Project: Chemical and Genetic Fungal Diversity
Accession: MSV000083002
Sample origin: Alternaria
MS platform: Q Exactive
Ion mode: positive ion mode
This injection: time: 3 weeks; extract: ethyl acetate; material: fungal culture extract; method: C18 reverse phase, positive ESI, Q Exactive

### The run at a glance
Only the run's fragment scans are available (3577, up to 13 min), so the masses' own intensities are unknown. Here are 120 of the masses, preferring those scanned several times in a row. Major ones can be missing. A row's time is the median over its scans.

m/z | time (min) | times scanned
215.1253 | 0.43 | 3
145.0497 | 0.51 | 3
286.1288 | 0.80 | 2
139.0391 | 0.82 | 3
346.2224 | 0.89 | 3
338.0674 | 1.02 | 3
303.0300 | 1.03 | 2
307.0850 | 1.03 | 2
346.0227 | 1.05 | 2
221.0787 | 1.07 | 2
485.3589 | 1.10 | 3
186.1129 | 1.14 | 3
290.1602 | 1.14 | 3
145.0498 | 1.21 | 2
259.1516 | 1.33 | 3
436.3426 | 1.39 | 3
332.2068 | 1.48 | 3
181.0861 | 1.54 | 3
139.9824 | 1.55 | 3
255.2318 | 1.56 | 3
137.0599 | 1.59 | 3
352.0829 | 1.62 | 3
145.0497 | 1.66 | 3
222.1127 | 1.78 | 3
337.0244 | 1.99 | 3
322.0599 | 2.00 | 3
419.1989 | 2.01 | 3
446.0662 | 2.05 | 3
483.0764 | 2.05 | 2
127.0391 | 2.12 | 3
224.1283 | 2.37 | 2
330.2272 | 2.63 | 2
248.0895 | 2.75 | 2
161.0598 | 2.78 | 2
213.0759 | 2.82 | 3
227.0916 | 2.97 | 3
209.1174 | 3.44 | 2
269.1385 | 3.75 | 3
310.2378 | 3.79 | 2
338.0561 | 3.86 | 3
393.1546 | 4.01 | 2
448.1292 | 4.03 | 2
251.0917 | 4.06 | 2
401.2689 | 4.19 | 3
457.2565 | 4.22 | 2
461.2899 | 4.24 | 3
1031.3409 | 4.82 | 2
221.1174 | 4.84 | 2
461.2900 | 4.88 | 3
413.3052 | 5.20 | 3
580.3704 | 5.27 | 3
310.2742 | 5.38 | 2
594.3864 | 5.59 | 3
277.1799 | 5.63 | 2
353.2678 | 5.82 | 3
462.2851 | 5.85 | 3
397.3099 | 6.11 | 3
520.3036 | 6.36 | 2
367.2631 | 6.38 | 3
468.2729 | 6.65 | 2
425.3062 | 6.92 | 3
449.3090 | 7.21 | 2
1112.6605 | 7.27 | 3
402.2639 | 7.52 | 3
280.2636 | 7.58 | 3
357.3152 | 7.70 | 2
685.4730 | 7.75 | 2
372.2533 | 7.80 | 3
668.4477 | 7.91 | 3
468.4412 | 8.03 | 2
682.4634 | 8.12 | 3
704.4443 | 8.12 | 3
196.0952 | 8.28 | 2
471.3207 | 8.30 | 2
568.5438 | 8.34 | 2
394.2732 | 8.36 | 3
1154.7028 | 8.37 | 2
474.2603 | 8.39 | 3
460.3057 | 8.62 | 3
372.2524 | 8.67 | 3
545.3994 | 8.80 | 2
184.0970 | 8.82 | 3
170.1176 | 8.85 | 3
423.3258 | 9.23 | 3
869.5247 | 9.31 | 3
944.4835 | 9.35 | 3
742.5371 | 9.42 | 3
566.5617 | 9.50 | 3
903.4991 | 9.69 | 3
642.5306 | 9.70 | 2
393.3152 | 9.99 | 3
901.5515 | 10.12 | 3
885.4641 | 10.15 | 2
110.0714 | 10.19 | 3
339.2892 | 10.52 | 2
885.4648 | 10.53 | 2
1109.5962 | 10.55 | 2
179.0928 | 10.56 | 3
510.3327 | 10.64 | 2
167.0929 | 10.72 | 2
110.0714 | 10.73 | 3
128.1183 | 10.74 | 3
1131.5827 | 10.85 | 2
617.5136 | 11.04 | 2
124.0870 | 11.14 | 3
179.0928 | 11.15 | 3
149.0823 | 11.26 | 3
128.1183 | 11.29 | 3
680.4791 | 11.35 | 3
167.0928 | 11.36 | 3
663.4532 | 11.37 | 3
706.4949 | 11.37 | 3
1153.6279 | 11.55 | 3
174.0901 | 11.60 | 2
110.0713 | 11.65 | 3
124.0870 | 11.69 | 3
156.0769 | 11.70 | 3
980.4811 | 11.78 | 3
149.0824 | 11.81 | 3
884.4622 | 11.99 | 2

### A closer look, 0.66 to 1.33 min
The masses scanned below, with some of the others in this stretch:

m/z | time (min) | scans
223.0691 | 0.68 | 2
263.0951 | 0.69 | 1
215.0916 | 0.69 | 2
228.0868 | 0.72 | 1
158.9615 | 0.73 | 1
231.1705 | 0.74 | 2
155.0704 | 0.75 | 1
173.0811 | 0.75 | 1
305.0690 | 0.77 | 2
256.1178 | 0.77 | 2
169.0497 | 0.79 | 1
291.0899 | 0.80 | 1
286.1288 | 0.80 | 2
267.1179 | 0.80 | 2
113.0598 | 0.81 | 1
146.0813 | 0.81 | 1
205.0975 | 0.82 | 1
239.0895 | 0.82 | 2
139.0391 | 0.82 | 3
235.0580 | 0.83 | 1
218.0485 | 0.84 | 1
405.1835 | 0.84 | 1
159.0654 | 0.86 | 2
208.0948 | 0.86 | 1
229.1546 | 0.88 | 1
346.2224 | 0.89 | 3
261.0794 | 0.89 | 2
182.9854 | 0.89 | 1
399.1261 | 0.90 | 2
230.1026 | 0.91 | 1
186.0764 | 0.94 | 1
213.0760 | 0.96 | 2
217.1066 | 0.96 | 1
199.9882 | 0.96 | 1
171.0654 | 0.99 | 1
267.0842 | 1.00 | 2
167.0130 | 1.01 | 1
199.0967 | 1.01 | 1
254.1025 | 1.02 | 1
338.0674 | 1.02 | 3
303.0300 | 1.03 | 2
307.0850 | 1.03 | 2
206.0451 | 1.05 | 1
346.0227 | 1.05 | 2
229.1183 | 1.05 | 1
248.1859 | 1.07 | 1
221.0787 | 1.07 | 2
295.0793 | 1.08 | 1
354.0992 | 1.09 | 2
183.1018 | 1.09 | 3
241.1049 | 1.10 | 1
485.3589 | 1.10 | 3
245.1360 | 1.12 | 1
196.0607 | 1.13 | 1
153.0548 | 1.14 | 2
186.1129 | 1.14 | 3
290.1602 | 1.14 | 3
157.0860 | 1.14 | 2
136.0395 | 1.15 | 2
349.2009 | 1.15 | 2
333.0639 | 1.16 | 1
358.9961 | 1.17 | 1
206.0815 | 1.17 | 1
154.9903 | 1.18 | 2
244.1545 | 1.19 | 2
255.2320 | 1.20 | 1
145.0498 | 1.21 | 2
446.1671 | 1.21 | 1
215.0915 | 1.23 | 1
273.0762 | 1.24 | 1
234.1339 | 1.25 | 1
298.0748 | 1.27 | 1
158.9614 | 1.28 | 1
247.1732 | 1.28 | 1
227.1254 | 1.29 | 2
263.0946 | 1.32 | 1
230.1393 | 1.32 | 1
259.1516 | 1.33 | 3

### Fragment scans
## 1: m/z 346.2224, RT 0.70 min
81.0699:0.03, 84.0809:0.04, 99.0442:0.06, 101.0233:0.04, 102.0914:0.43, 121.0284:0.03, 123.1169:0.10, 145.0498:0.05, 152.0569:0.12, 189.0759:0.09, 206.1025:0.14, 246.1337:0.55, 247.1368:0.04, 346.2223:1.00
C17H32NO6+; most likely C17H31NO6 as [M+H]+. No structure assigned. (p = 0.97).
Fragment ions:
  81.0699 = C6H9+
  84.0809 = C5H10N+
  99.0442 = C5H7O2+
  101.0233 = C4H5O3+
  102.0914 = C5H12NO+
  121.0284 = C7H5O2+
  123.1169 = C9H15+
  145.0498 = C6H9O4+
  189.0759 = C8H13O5+
  206.1025 = C8H16NO5+
  246.1337 = C11H20NO5+
  346.2223 = C17H32NO6+ precursor
Chance of each structure for C17H31NO6 [M+H]+:
  CC1(C)CC(O)CC(C)(C)N1CCOC(=O)CCC(=O)OCCO (in silico), p=0.16
  COC(=O)CC(OCCN1C(C)(C)CC(O)CC1(C)C)C(=O)OC, p=0.03
  other, p=0.81

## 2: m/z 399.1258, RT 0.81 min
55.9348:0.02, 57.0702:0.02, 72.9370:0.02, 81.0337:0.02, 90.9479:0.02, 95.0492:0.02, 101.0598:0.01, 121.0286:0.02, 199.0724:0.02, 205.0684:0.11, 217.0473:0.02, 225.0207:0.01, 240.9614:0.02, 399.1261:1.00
C16H24NaO10+; most likely C16H24O10 as [M+Na]+. No structure assigned. (p = 0.94).
Fragment ions:
  57.0702 = C4H9+
  81.0337 = C5H5O+
  95.0492 = C6H7O+
  101.0598 = C5H9O2+
  121.0286 = C7H5O2+
  199.0724 = C11H12NaO2+
  205.0684 = C6H14NaO6+
  217.0473 = C10H10NaO4+
  399.1261 = C16H24NaO10+ precursor

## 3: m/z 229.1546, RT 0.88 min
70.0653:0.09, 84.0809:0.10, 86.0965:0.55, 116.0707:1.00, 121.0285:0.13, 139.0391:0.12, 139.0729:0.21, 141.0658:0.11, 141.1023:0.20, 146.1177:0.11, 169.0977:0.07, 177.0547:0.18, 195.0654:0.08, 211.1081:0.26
Tentatively H-Ile-Pro-OH, CCC(C)C(N)C(=O)N1CCCC1C(=O)O or a related isomer (C11H20N2O3, [M+H]+). (p = 0.58). Likely class: Carboxylic acids and derivatives.
Fragment ions:
  70.0653 = C4H8N+
  84.0809 = C5H10N+
  86.0965 = C5H12N+
  116.0707 = C5H10NO2+
  121.0285 = C7H5O2+
  141.0658 = C6H9N2O2+ (loss of C5H12O)
  141.1023 = C7H13N2O+ (loss of C4H8O2)
  146.1177 = C7H16NO2+ (loss of C4H5NO)
  169.0977 = C8H13N2O2+ (loss of C3H8O)
Chance of each structure for C11H20N2O3 [M+H]+:
  H-Ile-Pro-OH, CCC(C)C(N)C(=O)N1CCCC1C(=O)O, p=0.34
  Leucylproline, CC(C)CC(N)C(=O)N1CCCC1C(=O)O, p=0.09
  other, p=0.57

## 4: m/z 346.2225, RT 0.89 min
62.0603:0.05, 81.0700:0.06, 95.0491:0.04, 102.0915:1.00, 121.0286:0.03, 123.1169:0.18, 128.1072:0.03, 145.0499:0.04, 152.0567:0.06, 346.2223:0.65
C17H32NO6+; most likely C17H31NO6 as [M+H]+. No structure assigned. (p = 0.98).
Fragment ions:
  62.0603 = C2H8NO+
  81.0700 = C6H9+
  102.0915 = C5H12NO+
  123.1169 = C9H15+
  346.2223 = C17H32NO6+ precursor
Chance of each structure for C17H31NO6 [M+H]+:
  CC1(C)CC(OC(=O)CCC(=O)OCCO)CC(C)(C)N1CCO (in silico), p=0.16
  CC1(C)CC(OCCOC(=O)CCC(=O)O)CC(C)(C)N1CCO (in silico), p=0.05
  other, p=0.79

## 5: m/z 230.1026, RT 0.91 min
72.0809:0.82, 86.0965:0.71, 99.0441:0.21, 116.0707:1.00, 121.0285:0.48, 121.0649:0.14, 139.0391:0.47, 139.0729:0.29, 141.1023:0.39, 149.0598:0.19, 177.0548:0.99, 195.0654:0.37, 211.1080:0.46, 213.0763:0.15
Composition C10H16NO5+; not identified further. (p = 0.98).
Fragment ions:
  99.0441 = C5H7O2+
  121.0285 = C7H5O2+
  121.0649 = C8H9O+
  139.0391 = C7H7O3+ (loss of C3H9NO2)
  149.0598 = C9H9O2+
  177.0548 = C10H9O3+ (loss of 2 H2O + NH3)
  195.0654 = C10H11O4+ (loss of H2O + NH3)
  213.0763 = C10H13O5+ (loss of NH3)

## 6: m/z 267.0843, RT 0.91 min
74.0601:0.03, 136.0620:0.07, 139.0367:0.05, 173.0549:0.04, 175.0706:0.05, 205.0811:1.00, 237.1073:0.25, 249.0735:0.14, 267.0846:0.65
C11H16NaO6+; most likely C11H16O6 as [M+Na]+. No structure assigned. Much of the strong signal is not assigned to this ion.

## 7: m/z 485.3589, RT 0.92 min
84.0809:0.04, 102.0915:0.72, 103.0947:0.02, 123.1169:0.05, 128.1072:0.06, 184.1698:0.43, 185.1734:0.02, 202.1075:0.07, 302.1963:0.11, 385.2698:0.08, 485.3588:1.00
C26H49N2O6+; most likely C26H48N2O6 as [M+H]+. No structure assigned. (p = 0.98). Likely class: Piperidines.
Fragment ions:
  84.0809 = C5H10N+
  102.0915 = C5H12NO+
  123.1169 = C9H15+
  128.1072 = C7H14NO+
  184.1698 = C11H22NO+
  202.1075 = C9H16NO4+
  302.1963 = C15H28NO5+
  385.2698 = C20H37N2O5+
  485.3588 = C26H49N2O6+ precursor
Chance of each structure for C26H48N2O6 [M+H]+:
  CC1(C)CC(OC(=O)CCC(=O)OC2CC(C)(C)N(CCO)C(C)(C)C2)CC(C)(C)N1CCO, p=0.49
  CCON1C(C)(C)CC(OC(=O)CCC(=O)OC2CC(C)(C)N(OCC)C(C)(C)C2)CC1(C)C, p=0.05
  other, p=0.46

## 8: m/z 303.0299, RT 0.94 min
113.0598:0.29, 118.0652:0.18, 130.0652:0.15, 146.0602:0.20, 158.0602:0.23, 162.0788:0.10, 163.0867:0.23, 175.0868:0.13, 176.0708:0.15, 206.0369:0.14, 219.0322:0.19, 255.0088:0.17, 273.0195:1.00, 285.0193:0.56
C12H13Cl2N2O3+; most likely C12H12Cl2N2O3 as [M+H]+. No structure assigned. (p = 0.92).
Fragment ions:
  113.0598 = C6H9O2+
  118.0652 = C8H8N+
  130.0652 = C9H8N+
  146.0602 = C9H8NO+
  158.0602 = C10H8NO+
  162.0788 = C9H10N2O+•
  163.0867 = C9H11N2O+
  175.0868 = C10H11N2O+
  176.0708 = C10H10NO2+
  206.0369 = C11H9ClNO+ (loss of CH4ClNO2)
  219.0322 = C11H8ClN2O+
  255.0088 = C11H9Cl2N2O+ (loss of CH4O2)
  273.0195 = C11H11Cl2N2O2+ (loss of CH2O)
  285.0193 = C12H11Cl2N2O2+ (loss of H2O)

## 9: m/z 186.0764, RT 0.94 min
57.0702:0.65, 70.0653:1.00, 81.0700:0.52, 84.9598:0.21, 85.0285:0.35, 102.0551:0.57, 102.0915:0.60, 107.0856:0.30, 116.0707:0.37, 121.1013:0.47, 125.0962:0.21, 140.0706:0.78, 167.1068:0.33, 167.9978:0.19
Composition C8H12NO4+; not identified further. (p = 1.00).
Fragment ions:
  57.0702 = C4H9+
  70.0653 = C4H8N+
  81.0700 = C6H9+
  85.0285 = C4H5O2+
  102.0551 = C4H8NO2+ (loss of C4H4O2)
  102.0915 = C5H12NO+ (loss of C3O3)
  116.0707 = C5H10NO2+ (loss of C3H2O2)
  140.0706 = C7H10NO2+ (loss of CH2O2)

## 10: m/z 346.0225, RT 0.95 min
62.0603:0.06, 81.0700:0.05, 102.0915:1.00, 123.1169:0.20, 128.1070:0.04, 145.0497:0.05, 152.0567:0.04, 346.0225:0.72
Small ions: 123.1169 C9H15+, 102.0915 C5H12NO+, 81.0700 C6H9+, 62.0603 C2H8NO+.

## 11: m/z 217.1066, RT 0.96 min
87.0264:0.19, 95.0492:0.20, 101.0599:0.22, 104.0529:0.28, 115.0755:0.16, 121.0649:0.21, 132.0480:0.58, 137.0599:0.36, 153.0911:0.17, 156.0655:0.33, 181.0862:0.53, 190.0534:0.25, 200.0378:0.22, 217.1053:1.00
Losses from the precursor: 2 H2O to 181.0862, CH2O2 + H2O to 153.0911. Small ions: 156.0655 C7H10NO3+, 115.0755 C6H11O2+, 101.0599 C5H9O2+, 95.0492 C6H7O+.

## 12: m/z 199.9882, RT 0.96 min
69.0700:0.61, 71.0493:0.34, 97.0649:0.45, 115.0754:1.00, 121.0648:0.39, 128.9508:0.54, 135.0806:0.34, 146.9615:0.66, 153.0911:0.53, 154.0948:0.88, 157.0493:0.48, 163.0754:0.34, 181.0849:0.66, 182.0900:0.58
Reads as iron adduct ion (FeC5H8N2O3+). This scan alone may not settle the call. (p = 0.92)

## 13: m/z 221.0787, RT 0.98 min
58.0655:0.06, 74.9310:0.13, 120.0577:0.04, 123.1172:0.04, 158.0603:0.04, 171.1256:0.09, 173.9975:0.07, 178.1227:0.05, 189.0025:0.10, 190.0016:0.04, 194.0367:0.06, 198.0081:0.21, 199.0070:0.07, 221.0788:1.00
Ion formula probably C10H14NaO4+. This scan alone may not settle the call.

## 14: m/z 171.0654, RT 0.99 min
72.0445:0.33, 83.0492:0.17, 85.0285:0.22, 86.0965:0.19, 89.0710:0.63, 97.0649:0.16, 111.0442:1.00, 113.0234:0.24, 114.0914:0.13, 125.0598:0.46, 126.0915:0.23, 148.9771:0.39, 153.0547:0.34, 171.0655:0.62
Losses from the precursor: H2O to 153.0547, CH2O2 to 125.0598, C2H4O2 to 111.0442, C2H2O3 to 97.0649. Small ions: 153.0547 C8H9O3+, 125.0598 C7H9O2+, 113.0234 C5H5O3+, 111.0442 C6H7O2+, 97.0649 C6H9O+, 89.0710 C3H9N2O+, 85.0285 C4H5O2+, 83.0492 C5H7O+.

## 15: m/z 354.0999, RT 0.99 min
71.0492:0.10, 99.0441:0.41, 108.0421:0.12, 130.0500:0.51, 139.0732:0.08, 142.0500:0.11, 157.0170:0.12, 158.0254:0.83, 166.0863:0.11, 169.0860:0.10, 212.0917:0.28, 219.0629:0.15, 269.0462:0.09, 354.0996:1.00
Small ions: 142.0500 C6H8NO3+, 130.0500 C5H8NO3+, 99.0441 C5H7O2+, 71.0492 C4H7O+.

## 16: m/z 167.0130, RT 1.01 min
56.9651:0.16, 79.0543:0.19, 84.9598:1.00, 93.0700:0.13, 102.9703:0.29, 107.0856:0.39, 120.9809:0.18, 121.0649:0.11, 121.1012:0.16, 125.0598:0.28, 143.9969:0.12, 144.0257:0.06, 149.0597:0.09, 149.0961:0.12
Reads as calcium adduct ion (CaC5H7N2O2+). This scan alone may not settle the call. (p = 0.87)

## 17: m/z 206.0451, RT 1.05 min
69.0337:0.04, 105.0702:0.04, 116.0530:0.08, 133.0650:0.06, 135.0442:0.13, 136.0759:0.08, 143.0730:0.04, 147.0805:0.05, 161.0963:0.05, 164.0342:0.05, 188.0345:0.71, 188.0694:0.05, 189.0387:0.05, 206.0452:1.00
C10H8NO4+; most likely C10H7NO4 as [M+H]+. No structure assigned. This scan alone may not settle the call. (p = 0.73).
Fragment ions:
  69.0337 = C4H5O+
  135.0442 = C8H7O2+ (loss of C2HNO2)
  164.0342 = C8H6NO3+ (loss of C2H2O)
  188.0345 = C10H6NO3+ (loss of H2O)
  206.0452 = C10H8NO4+ precursor

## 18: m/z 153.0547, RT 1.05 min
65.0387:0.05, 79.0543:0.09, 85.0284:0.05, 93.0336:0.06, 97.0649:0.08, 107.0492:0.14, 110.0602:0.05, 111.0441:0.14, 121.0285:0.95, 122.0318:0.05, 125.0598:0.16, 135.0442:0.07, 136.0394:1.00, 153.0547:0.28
C8H9O3+; most likely C8H8O3 as [M+H]+. No structure assigned. (p = 0.76).
Fragment ions:
  65.0387 = C5H5+ (loss of C3H4O3)
  79.0543 = C6H7+ (loss of C2H2O3)
  85.0284 = C4H5O2+ (loss of C4H4O)
  93.0336 = C6H5O+ (loss of C2H4O2)
  97.0649 = C6H9O+ (loss of C2O2)
  107.0492 = C7H7O+ (loss of CH2O2)
  111.0441 = C6H7O2+ (loss of C2H2O)
  121.0285 = C7H5O2+ (loss of CH4O)
  125.0598 = C7H9O2+ (loss of CO)
  135.0442 = C8H7O2+ (loss of H2O)
  153.0547 = C8H9O3+ precursor

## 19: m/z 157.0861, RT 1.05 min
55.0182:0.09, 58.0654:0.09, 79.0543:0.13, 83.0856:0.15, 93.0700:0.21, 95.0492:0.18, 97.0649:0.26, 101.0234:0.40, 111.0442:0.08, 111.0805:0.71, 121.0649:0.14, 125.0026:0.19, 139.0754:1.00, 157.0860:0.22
C8H13O3+; most likely C8H12O3 as [M+H]+. No structure assigned. (p = 0.87).
Fragment ions:
  55.0182 = C3H3O+
  79.0543 = C6H7+ (loss of C2H6O3)
  83.0856 = C6H11+ (loss of C2H2O3)
  93.0700 = C7H9+ (loss of CH2O2 + H2O)
  95.0492 = C6H7O+ (loss of C2H6O2)
  97.0649 = C6H9O+ (loss of C2H4O2)
  101.0234 = C4H5O3+ (loss of C4H8)
  111.0442 = C6H7O2+ (loss of C2H6O)
  111.0805 = C7H11O+ (loss of CH2O2)
  121.0649 = C8H9O+ (loss of 2 H2O)
  139.0754 = C8H11O2+ (loss of H2O)
  157.0860 = C8H13O3+ precursor

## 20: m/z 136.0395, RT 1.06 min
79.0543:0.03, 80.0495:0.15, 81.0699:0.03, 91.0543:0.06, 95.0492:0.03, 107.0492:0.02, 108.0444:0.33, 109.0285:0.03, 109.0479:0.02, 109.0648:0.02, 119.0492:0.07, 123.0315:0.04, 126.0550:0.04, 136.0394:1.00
Composition C7H6NO2+; not identified further. (p = 0.99).
Fragment ions:
  80.0495 = C5H6N+ (loss of C2O2)
  108.0444 = C6H6NO+ (loss of CO)
  109.0285 = C6H5O2+ (loss of HCN)
  123.0315 = C6H5NO2+•
  136.0394 = C7H6NO2+ precursor
Chance of each structure for C7H7NO3 [M+H-H2O]+:
  5-Aminosalicylic acid, Nc1ccc(O)c(C(=O)O)c1, p=0.36
  3-Hydroxyanthranilic acid, Nc1c(O)cccc1C(=O)O, p=0.12
  2-Amino-5-hydroxybenzoic acid, Nc1ccc(O)cc1C(=O)O, p=0.06
  3-amino-4-hydroxybenzoic acid, Nc1cc(C(=O)O)ccc1O, p=0.04
  3-aminosalicylic acid, Nc1cccc(C(=O)O)c1O, p=0.04
  other, p=0.38

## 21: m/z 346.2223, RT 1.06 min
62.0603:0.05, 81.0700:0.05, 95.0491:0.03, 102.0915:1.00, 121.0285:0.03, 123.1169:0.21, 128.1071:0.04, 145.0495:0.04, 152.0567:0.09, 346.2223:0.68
C17H32NO6+; most likely C17H31NO6 as [M+H]+. No structure assigned. (p = 0.98).
Fragment ions:
  62.0603 = C2H8NO+
  81.0700 = C6H9+
  102.0915 = C5H12NO+
  123.1169 = C9H15+
  145.0495 = C6H9O4+
  346.2223 = C17H32NO6+ precursor
Chance of each structure for C17H31NO6 [M+H]+:
  CC1(C)CC(OC(=O)CCC(=O)OCCO)CC(C)(C)N1CCO (in silico), p=0.16
  CC1(C)CC(OCCOC(=O)CCC(=O)O)CC(C)(C)N1CCO (in silico), p=0.05
  other, p=0.79

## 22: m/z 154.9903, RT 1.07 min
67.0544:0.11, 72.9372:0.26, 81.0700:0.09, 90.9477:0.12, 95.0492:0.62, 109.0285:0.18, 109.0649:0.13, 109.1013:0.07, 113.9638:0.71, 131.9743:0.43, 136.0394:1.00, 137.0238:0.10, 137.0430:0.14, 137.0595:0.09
Reads as iron adduct ion (FeC4H7N2O+). (p = 0.94)

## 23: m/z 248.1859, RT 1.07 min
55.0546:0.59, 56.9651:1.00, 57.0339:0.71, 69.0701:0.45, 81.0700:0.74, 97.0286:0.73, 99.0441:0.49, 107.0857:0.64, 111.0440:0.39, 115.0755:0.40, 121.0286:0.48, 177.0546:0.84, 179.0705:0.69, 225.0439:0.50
Ion formula probably C12H26NO4+. This scan alone may not settle the call. (p = 0.79).
Fragment ions:
  55.0546 = C4H7+
  57.0339 = C3H5O+
  69.0701 = C5H9+
  81.0700 = C6H9+
  97.0286 = C5H5O2+
  99.0441 = C5H7O2+
  107.0857 = C8H11+
  111.0440 = C6H7O2+
  115.0755 = C6H11O2+

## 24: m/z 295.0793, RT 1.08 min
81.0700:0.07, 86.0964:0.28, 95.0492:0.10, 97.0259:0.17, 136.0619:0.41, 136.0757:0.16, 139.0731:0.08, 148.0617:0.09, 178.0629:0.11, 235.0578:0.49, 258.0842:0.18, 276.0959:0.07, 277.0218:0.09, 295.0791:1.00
Losses from the precursor: C2H4O2 to 235.0578. Small ions: 148.0617 C6H6N5+, 136.0757 C8H10NO+, 136.0619 C5H6N5+, 95.0492 C6H7O+, 86.0964 C5H12N+, 81.0700 C6H9+. Often a marker: 136.0757 (tyrosine immonium), 136.0619 (protonated adenine), 86.0964 (leucine or isoleucine immonium); isomers are possible.

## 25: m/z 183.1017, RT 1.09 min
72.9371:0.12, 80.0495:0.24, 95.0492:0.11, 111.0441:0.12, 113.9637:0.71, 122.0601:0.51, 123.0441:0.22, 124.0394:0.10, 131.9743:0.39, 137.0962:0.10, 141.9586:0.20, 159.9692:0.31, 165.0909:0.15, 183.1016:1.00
C10H15O3+; most likely C10H14O3 as [M+H]+. No structure assigned. Much of the strong signal is not assigned to this ion.

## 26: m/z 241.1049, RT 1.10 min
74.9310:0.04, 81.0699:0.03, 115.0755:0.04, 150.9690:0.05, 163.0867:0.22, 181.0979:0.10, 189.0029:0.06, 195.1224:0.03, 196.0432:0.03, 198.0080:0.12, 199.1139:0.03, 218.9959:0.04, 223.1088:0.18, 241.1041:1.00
Composition C10H18NaO5+; not identified further. This scan alone may not settle the call.

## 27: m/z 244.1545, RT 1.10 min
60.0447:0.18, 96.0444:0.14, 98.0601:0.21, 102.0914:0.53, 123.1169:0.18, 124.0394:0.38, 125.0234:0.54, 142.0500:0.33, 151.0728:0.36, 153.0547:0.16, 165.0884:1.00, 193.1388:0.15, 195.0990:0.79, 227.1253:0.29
Composition C12H22NO4+; not identified further. This scan alone may not settle the call.

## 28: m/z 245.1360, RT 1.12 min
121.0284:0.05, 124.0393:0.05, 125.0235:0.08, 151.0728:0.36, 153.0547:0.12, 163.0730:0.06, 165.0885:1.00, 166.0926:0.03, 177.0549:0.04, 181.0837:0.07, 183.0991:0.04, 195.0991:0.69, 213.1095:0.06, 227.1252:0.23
Ion formula probably C8H17N6O3+. (p = 0.70).
Fragment ions:
  163.0730 = C6H7N6+
  165.0885 = C6H9N6+
  181.0837 = C6H9N6O+
  195.0991 = C7H11N6O+
  213.1095 = C7H13N6O2+ (loss of CH4O)
  227.1252 = C8H15N6O2+ (loss of H2O)

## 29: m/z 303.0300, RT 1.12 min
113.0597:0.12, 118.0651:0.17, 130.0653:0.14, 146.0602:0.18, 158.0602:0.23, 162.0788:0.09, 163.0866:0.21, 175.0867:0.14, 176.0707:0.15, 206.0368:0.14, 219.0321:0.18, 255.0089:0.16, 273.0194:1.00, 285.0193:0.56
C12H13Cl2N2O3+; most likely C12H12Cl2N2O3 as [M+H]+. No structure assigned. (p = 0.92).
Fragment ions:
  113.0597 = C6H9O2+
  118.0651 = C8H8N+
  130.0653 = C9H8N+
  146.0602 = C9H8NO+
  158.0602 = C10H8NO+
  163.0866 = C9H11N2O+
  175.0867 = C10H11N2O+
  176.0707 = C10H10NO2+
  206.0368 = C11H9ClNO+ (loss of CH4ClNO2)
  219.0321 = C11H8ClN2O+
  255.0089 = C11H9Cl2N2O+ (loss of CH4O2)
  273.0194 = C11H11Cl2N2O2+ (loss of CH2O)
  285.0193 = C12H11Cl2N2O2+ (loss of H2O)

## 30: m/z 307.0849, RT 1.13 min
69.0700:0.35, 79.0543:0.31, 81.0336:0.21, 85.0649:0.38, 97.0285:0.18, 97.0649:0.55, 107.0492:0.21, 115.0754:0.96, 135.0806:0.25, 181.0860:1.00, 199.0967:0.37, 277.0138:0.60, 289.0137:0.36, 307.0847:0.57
Ion formula probably C12H19O7S+. Another ion of the same compound would help confirm this. (p = 0.68).
Fragment ions:
  69.0700 = C5H9+
  79.0543 = C6H7+
  81.0336 = C5H5O+
  85.0649 = C5H9O+
  97.0285 = C5H5O2+
  97.0649 = C6H9O+
  107.0492 = C7H7O+
  115.0754 = C6H11O2+
  135.0806 = C9H11O+
  181.0860 = C10H13O3+
  199.0967 = C10H15O4+
  307.0847 = C12H19O7S+ precursor

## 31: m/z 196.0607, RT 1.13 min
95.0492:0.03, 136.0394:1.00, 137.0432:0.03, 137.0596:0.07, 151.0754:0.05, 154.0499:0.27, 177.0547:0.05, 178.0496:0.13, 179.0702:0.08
C9H10NO4+; most likely C9H9NO4 as [M+H]+. No structure assigned. (p = 0.99). Likely class: Benzene and substituted derivatives.
Fragment ions:
  136.0394 = C7H6NO2+ (loss of C2H4O2)
  137.0596 = C8H9O2+ (loss of CHNO2)
  154.0499 = C7H8NO3+ (loss of C2H2O)
  178.0496 = C9H8NO3+ (loss of H2O)
Chance of each structure for C9H9NO4 [M+H]+:
  4-acetamidosalicylic acid, CC(=O)Nc1ccc(C(=O)O)c(O)c1, p=0.09
  N-Acetyl Mesalazine, CC(=O)Nc1ccc(O)c(C(=O)O)c1, p=0.07
  3-Acetamido-4-hydroxybenzoic acid, CC(=O)Nc1cc(C(=O)O)ccc1O, p=0.03
  other, p=0.81

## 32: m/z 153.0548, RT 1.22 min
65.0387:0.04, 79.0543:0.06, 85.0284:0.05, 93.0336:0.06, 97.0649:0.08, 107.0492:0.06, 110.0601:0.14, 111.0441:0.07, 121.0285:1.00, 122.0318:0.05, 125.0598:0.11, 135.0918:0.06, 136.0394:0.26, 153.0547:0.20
Composition C8H9O3+; not identified further. (p = 1.00).
Fragment ions:
  65.0387 = C5H5+ (loss of C3H4O3)
  79.0543 = C6H7+ (loss of C2H2O3)
  85.0284 = C4H5O2+ (loss of C4H4O)
  93.0336 = C6H5O+ (loss of C2H4O2)
  97.0649 = C6H9O+ (loss of C2O2)
  107.0492 = C7H7O+ (loss of CH2O2)
  111.0441 = C6H7O2+ (loss of C2H2O)
  121.0285 = C7H5O2+ (loss of CH4O)
  125.0598 = C7H9O2+ (loss of CO)
  153.0547 = C8H9O3+ precursor

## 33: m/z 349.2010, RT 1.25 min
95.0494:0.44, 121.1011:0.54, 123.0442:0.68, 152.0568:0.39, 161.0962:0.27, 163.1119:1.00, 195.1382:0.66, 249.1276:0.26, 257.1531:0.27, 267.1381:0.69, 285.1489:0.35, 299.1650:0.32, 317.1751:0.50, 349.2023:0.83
Composition C20H29O5+; not identified further. (p = 0.99).
Fragment ions:
  95.0494 = C6H7O+
  121.1011 = C9H13+
  123.0442 = C7H7O2+
  161.0962 = C11H13O+
  163.1119 = C11H15O+
  195.1382 = C12H19O2+
  249.1276 = C18H17O+
  257.1531 = C17H21O2+ (loss of C3H8O3)
  267.1381 = C18H19O2+
  285.1489 = C18H21O3+
  299.1650 = C19H23O3+
  317.1751 = C19H25O4+ (loss of CH4O)
  349.2023 = C20H29O5+ precursor

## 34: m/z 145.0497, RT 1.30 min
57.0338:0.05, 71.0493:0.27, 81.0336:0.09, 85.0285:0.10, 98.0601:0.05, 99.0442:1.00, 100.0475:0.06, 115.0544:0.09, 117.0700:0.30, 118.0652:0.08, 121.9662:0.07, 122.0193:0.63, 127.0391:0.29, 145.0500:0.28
Composition C6H9O4+; not identified further. (p = 1.00).
Fragment ions:
  57.0338 = C3H5O+ (loss of C3H4O3)
  71.0493 = C4H7O+ (loss of C2H2O3)
  81.0336 = C5H5O+ (loss of CH2O2 + H2O)
  85.0285 = C4H5O2+ (loss of C2H4O2)
  99.0442 = C5H7O2+ (loss of CH2O2)
  127.0391 = C6H7O3+ (loss of H2O)
  145.0500 = C6H9O4+ precursor

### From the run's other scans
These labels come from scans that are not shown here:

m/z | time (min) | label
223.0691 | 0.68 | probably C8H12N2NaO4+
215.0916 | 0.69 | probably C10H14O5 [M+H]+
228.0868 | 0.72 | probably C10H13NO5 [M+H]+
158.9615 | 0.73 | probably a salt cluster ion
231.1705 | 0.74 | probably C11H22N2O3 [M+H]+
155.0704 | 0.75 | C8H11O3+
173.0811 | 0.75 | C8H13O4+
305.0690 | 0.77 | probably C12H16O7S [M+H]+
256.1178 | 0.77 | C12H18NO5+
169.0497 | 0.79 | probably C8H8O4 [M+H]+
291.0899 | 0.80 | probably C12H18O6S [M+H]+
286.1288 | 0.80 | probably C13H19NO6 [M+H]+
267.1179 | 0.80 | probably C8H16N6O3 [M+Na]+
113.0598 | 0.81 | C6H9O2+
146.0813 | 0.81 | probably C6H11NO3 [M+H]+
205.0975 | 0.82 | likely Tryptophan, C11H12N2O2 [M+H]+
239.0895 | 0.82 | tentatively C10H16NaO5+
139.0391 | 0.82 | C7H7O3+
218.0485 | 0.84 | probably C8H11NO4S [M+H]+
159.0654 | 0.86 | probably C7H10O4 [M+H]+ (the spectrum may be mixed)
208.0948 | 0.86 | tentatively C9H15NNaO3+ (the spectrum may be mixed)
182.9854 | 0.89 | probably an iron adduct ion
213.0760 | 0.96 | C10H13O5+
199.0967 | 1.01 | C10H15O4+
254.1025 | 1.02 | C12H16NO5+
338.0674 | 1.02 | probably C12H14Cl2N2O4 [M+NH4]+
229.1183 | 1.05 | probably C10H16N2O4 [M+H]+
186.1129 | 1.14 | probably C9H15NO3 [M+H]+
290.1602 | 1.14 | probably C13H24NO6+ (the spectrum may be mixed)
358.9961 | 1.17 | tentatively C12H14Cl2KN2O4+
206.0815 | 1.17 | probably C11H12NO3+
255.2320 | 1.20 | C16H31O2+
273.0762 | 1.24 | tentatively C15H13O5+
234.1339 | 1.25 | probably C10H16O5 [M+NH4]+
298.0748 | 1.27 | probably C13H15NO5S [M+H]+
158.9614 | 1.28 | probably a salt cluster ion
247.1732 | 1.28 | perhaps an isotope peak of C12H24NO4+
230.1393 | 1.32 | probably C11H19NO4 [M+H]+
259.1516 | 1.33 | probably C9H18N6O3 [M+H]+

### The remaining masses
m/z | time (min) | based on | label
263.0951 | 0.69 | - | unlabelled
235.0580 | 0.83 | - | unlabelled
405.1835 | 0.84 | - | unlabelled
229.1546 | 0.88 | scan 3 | tentatively H-Ile-Pro-OH or an isomer, C11H20N2O3 [M+H]+
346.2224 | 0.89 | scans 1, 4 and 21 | probably C17H31NO6 [M+H]+
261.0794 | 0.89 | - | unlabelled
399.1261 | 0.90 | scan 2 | probably C16H24O10 [M+Na]+
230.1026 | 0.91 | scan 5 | C10H16NO5+
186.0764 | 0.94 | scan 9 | C8H12NO4+
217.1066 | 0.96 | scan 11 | unlabelled
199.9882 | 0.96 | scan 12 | probably an iron adduct ion
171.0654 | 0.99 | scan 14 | unlabelled
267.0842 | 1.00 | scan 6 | probably C11H16O6 [M+Na]+ (the spectrum may be mixed)
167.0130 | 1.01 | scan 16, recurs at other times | probably a calcium adduct ion (perhaps background, or a peak's tail)
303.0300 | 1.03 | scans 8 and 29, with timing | probably [M+H-H2O]+ of the molecule that gives 338.0674 (C12H14Cl2N2O4)
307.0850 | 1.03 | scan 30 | tentatively C12H19O7S+
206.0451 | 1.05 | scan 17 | probably C10H7NO4 [M+H]+
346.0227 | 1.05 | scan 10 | unlabelled
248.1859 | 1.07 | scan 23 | tentatively C12H26NO4+
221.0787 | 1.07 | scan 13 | tentatively C10H14NaO4+
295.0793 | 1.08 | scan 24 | unlabelled
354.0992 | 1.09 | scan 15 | unlabelled
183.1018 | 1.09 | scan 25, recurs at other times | probably C10H14O3 [M+H]+ (the spectrum may be mixed) (perhaps background, or a peak's tail)
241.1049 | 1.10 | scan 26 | probably C10H18NaO5+
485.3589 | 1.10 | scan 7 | probably C26H48N2O6 [M+H]+
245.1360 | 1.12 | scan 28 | tentatively C8H17N6O3+
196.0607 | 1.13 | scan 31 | probably C9H9NO4 [M+H]+
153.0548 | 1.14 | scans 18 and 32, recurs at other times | probably C8H8O3 [M+H]+ (perhaps background, or a peak's tail)
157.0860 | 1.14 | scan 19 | probably C8H12O3 [M+H]+
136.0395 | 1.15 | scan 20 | C7H6NO2+
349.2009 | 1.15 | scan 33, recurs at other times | C20H29O5+ (perhaps background, or a peak's tail)
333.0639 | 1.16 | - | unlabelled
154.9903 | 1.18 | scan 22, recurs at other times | probably an iron adduct ion (perhaps background, or a peak's tail)
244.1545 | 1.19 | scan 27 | probably C12H22NO4+
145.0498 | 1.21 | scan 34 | C6H9O4+
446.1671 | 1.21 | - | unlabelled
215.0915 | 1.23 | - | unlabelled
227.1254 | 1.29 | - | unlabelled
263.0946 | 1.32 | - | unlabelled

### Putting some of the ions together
- At 1.02 min, 2 masses probably come from one molecule, C12H14Cl2N2O4: 338.0674 [M+NH4]+ and 303.0300 [M+H-H2O]+.